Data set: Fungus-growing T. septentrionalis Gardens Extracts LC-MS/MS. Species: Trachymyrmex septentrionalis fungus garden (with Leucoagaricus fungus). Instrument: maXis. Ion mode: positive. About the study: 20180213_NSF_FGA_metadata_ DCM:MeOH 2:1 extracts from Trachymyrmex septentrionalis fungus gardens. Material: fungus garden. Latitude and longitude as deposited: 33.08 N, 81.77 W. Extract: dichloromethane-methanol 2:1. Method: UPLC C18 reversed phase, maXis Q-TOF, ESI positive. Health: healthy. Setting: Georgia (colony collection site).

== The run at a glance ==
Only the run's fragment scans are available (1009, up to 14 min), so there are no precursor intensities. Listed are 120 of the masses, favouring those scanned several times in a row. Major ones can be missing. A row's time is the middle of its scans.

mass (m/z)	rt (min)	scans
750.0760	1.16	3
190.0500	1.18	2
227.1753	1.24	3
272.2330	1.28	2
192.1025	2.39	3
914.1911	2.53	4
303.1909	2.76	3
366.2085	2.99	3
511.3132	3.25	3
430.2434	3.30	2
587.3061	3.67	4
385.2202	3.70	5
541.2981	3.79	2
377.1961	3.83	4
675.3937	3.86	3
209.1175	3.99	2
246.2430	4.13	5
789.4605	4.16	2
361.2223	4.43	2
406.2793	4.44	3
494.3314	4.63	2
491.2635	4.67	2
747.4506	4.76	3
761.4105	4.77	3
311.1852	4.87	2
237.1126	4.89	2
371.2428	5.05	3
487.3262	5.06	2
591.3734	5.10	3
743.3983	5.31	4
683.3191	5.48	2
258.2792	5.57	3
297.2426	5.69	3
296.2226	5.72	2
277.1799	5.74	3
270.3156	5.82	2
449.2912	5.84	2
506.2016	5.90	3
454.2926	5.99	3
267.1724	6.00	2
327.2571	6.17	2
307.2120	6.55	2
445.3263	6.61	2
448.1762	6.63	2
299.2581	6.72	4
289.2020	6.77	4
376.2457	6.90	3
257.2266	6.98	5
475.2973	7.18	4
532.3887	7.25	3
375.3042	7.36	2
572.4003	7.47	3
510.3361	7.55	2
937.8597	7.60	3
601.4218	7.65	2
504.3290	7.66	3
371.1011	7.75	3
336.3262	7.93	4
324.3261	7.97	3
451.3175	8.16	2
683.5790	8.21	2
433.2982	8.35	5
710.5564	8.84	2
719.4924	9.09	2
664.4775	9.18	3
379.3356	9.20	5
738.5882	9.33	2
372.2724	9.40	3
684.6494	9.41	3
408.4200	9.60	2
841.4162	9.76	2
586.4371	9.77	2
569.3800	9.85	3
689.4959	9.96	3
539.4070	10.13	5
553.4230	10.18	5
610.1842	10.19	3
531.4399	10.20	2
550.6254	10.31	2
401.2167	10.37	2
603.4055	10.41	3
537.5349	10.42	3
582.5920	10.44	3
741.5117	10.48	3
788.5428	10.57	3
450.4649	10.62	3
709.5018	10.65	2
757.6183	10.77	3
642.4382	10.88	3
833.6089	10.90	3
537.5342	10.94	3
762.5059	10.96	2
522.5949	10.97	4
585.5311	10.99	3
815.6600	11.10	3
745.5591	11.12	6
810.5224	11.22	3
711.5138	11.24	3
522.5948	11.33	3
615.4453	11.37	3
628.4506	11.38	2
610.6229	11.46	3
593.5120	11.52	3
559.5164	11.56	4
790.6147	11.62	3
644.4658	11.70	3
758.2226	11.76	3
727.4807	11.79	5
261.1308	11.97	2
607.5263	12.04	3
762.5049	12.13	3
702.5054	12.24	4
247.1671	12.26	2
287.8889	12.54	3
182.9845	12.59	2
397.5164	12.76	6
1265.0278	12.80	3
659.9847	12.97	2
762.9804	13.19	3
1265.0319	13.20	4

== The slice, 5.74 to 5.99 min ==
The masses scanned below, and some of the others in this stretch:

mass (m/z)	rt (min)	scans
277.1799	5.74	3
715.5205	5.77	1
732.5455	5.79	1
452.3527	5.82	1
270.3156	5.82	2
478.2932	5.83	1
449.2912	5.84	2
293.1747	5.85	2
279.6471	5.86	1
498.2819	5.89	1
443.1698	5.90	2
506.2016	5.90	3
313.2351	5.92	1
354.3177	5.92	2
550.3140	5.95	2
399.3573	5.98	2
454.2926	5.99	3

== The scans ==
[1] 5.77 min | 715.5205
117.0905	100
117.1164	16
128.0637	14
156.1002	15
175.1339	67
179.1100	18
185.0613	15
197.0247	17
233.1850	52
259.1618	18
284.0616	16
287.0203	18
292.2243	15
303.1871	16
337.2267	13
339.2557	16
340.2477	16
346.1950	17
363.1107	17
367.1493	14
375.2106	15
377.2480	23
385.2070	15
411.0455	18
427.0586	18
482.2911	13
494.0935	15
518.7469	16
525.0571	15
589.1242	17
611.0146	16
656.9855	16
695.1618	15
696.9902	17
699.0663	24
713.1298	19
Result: Best ion formula, uncertain: C36H75O13+. Much of the strong signal is not assigned to this ion.

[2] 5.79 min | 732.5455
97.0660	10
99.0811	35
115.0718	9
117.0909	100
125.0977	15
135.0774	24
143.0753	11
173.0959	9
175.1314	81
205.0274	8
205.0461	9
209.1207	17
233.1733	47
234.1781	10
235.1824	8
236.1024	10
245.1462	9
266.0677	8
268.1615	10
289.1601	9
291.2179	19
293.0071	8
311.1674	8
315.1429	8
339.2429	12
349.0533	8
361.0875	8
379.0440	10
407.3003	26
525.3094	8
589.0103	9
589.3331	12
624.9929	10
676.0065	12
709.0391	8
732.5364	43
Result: Best ion formula, uncertain: C36H78NO13+. Estimated probability 0.65.
Peak assignments:
97.0660: C6H9O+
99.0811: C6H11O+
117.0909: C6H13O2+
173.0959: C12H13O+
209.1207: C15H15N+•
233.1733: C12H25O4+
289.1601: C21H21O+
291.2179: C15H31O5+
315.1429: C15H23O7+
339.2429: C19H33NO4+•
Ranked candidates for C36H74O13 [M+NH4]+:
PPG (12), CC(O)COC(C)COC(C)COC(C)COC(C)COC(C)COC(C)COC(C)COC(C)COC(C)COC(C)COC(C)CO (0.43)
something else (0.57)

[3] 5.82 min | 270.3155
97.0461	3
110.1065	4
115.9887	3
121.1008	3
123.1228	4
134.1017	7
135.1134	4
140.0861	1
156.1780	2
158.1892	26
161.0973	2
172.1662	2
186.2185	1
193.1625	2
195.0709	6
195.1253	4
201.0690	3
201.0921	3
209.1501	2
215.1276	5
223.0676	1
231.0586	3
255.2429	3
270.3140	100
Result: Best ion formula, uncertain: C18H40N+.

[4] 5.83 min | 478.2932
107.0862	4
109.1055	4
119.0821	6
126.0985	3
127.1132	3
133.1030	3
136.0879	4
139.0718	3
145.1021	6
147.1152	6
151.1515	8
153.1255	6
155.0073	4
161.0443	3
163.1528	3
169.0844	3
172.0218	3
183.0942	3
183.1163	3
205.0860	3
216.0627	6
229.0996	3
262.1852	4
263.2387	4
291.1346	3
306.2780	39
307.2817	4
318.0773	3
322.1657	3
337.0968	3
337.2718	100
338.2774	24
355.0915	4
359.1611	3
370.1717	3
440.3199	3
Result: LPE 18:2, C23H44NO7P, [M+H]+; lysophosphatidylethanolamine by its class-specific fragments.
Peak assignments:
145.1021: C11H13+
216.0627: C5H15NO6P+
306.2780: C20H36NO+
337.2718: C21H37O3+

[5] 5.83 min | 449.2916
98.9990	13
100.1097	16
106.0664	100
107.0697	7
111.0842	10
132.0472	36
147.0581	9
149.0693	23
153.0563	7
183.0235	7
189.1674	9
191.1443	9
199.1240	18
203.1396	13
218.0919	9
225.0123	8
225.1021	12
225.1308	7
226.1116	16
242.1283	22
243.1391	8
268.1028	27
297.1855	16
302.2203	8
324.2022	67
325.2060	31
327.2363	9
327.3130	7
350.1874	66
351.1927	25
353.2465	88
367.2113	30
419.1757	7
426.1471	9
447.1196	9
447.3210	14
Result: Tentatively O=C(Nc1ccc(Cc2ccc(NC(=O)NC3CCCCC3)cc2)cc1)NC1CCCCC1 (C27H36N4O2, [M+H]+). Estimated probability 0.56. Class: Benzene and substituted derivatives.
Peak assignments:
106.0664: C7H8N+
191.1443: C13H19O+
199.1240: C13H15N2+
218.0919: C11H12N3O2+
225.1021: C14H13N2O+
226.1116: C14H14N2O+•
242.1283: C14H16N3O+
243.1391: C16H19O2+
297.1855: C20H25O2+
350.1874: C21H24N3O2+ (loss of C6H13N)
353.2465: C24H33O2+ (loss of C3H4N4)
367.2113: C21H27N4O2+ (loss of C6H10)
Ranked candidates for C27H36N4O2 [M+H]+:
O=C(Nc1ccc(Cc2ccc(NC(=O)NC3CCCCC3)cc2)cc1)NC1CCCCC1 (0.56)
something else (0.44)

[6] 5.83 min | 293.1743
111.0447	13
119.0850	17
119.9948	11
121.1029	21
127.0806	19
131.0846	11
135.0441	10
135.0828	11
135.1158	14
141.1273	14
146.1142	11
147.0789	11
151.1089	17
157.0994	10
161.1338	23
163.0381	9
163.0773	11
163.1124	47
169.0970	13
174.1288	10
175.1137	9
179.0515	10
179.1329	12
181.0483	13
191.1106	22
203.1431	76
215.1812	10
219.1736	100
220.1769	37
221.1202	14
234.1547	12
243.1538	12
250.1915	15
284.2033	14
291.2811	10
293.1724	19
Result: Ion formula C17H25O4+; adduct and structure open. Estimated probability 0.96.
Peak assignments:
111.0447: C6H7O2+
119.0850: C9H11+
131.0846: C10H11+
135.0441: C8H7O2+
135.1158: C10H15+
141.1273: C9H17O+
161.1338: C12H17+
163.0381: C9H7O3+
163.1124: C11H15O+
181.0483: C9H9O4+
203.1431: C14H19O+ (loss of C3H6O3)
215.1812: C16H23+ (loss of CH2O4)
219.1736: C15H23O+ (loss of C2H2O3)
293.1724: C17H25O4+ (precursor)

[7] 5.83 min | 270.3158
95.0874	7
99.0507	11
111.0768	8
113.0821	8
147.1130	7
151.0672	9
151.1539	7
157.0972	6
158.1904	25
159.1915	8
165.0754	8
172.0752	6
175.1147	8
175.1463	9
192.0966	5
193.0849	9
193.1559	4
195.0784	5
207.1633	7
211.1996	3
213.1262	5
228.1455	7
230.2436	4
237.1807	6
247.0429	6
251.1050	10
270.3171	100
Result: Best ion formula, uncertain: C18H40N+.

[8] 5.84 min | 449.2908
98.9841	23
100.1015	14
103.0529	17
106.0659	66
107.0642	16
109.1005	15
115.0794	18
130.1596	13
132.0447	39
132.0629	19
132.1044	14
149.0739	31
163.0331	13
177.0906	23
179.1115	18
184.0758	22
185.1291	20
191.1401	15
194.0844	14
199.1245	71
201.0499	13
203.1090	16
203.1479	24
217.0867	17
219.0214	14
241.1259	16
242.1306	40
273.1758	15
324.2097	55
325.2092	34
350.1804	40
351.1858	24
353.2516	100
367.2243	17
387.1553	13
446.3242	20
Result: Best ion formula, uncertain: C27H37N4O2+. Much of the strong signal is not assigned to this ion.

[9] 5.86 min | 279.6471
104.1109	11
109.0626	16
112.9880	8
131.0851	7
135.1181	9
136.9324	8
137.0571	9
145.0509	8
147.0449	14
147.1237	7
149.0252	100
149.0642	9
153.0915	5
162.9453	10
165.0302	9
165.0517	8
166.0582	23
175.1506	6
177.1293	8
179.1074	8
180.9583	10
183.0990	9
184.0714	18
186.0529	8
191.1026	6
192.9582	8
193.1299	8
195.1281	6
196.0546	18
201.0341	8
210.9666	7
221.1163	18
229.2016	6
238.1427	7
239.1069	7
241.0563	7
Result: Not annotated.

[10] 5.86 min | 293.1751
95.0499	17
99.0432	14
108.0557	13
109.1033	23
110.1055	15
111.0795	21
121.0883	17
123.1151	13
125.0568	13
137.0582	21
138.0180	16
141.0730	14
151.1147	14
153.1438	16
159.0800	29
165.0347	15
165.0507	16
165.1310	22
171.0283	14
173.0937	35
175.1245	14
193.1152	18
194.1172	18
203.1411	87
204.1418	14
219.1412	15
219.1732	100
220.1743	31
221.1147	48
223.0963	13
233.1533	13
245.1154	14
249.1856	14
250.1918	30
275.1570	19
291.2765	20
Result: Best ion formula, uncertain: C17H25O4+. Much of the strong signal is not assigned to this ion.

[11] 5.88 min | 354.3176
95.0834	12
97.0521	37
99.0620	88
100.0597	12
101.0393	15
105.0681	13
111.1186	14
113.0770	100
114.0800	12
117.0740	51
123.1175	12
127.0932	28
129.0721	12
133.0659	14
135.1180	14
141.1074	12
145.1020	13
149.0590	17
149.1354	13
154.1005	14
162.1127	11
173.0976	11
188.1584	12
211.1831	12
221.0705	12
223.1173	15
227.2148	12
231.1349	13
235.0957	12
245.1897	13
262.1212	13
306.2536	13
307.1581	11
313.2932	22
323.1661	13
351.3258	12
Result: Fragments with one fitting formula: 145.1020 C11H13+, 135.1180 C10H15+, 123.1175 C9H15+, 101.0393 C8H5+.

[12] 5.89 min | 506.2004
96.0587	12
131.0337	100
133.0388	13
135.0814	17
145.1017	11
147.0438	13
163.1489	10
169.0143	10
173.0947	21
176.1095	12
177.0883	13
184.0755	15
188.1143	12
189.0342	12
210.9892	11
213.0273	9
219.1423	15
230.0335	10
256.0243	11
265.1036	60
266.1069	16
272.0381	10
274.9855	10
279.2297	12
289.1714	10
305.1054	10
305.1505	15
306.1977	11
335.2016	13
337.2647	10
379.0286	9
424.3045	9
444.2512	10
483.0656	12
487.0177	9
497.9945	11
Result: Fragments with one fitting formula: 163.1489 C12H19+, 145.1017 C11H13+, 135.0814 C9H11O+.

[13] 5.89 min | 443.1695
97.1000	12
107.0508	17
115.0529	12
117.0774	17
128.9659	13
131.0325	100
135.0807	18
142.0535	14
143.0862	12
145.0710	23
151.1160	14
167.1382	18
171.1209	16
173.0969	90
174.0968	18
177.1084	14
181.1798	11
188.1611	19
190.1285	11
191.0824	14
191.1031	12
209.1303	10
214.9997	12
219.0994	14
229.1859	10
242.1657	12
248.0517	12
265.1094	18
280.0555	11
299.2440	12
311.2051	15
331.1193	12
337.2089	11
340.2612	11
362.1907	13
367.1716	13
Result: Fragments with one fitting formula: 143.0862 C11H11+, 97.1000 C7H13+.

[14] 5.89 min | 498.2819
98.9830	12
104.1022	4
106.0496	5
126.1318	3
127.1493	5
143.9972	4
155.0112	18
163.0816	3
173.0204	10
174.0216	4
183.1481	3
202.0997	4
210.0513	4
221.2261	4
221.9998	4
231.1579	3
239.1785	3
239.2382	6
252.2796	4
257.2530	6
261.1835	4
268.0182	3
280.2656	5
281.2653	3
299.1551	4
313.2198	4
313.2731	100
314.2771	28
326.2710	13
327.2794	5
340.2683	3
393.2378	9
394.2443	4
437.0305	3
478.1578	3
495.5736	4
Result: Probably LPS 16:0, C22H44NO9P, as [M+H]+. Estimated probability 0.72.
Peak assignments:
98.9830: H4O4P+
106.0496: C3H8NO3+
127.1493: C9H19+
155.0112: C3H8O5P+
173.0204: C3H10O6P+
239.2382: C16H31O+
280.2656: C18H34NO+
313.2731: C19H37O3+
326.2710: C19H36NO3+
393.2378: C19H38O6P+

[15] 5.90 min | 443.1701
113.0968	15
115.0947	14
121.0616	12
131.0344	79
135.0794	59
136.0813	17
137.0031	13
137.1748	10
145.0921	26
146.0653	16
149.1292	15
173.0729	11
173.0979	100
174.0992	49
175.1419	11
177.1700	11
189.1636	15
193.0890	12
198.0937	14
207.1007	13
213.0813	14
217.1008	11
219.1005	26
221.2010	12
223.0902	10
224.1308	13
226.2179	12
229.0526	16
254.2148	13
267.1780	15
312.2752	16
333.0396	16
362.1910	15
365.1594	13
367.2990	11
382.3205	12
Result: Best ion formula, uncertain: C24H27O8+. Much of the strong signal is not assigned to this ion.

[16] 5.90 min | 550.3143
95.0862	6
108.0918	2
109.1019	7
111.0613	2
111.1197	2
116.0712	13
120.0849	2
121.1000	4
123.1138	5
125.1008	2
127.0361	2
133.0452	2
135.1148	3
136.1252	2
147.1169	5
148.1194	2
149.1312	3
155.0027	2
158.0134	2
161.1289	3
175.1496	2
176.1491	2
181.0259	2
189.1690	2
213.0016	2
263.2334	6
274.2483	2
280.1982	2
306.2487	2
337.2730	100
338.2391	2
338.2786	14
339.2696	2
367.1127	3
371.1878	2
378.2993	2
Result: Fragments with one fitting formula: 116.0712 C5H10NO2+, 109.1019 C8H13+, 95.0862 C7H11+.

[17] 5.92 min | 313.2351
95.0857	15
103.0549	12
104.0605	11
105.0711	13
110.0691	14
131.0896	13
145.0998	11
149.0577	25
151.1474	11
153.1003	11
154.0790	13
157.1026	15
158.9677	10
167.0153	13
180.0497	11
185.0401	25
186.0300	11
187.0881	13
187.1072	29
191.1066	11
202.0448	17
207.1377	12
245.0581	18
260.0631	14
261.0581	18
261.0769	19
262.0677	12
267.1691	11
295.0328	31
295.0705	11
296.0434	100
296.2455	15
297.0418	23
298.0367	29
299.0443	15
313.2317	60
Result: Fragments with one fitting formula: 105.0711 C8H9+, 103.0549 C8H7+, 95.0857 C7H11+.

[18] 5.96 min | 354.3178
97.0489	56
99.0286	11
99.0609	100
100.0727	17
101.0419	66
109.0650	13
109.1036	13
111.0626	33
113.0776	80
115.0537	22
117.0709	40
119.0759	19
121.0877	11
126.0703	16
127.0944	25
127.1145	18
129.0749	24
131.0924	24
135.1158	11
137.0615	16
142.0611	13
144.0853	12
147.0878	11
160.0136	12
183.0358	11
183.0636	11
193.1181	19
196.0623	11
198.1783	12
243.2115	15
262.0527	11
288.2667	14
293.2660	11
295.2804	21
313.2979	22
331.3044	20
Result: Fragments with one fitting formula: 117.0709 C9H9+.

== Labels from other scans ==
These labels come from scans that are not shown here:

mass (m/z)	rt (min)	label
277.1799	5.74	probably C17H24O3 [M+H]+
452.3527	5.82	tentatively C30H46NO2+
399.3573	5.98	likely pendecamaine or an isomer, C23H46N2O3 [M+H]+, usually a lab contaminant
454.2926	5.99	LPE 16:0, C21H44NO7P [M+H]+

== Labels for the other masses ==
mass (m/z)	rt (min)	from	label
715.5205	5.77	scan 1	tentatively C36H75O13+ (the spectrum may be mixed)
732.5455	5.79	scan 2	tentatively C36H78NO13+
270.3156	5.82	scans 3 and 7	tentatively C18H40N+
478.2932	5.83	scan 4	LPE 18:2, C23H44NO7P [M+H]+
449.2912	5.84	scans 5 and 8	tentatively O=C(Nc1ccc(Cc2ccc(NC(=O)NC3CCCCC3)cc2)cc1)NC1CCCCC1, C27H36N4O2 [M+H]+, usually a lab contaminant
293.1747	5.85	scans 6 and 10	C17H25O4+
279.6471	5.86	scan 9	unassigned
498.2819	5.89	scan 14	likely LPS 16:0, C22H44NO9P [M+H]+
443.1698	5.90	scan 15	tentatively C24H27O8+ (the spectrum may be mixed)
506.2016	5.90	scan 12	unassigned
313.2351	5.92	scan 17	unassigned
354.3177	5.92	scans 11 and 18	unassigned
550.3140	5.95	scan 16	unassigned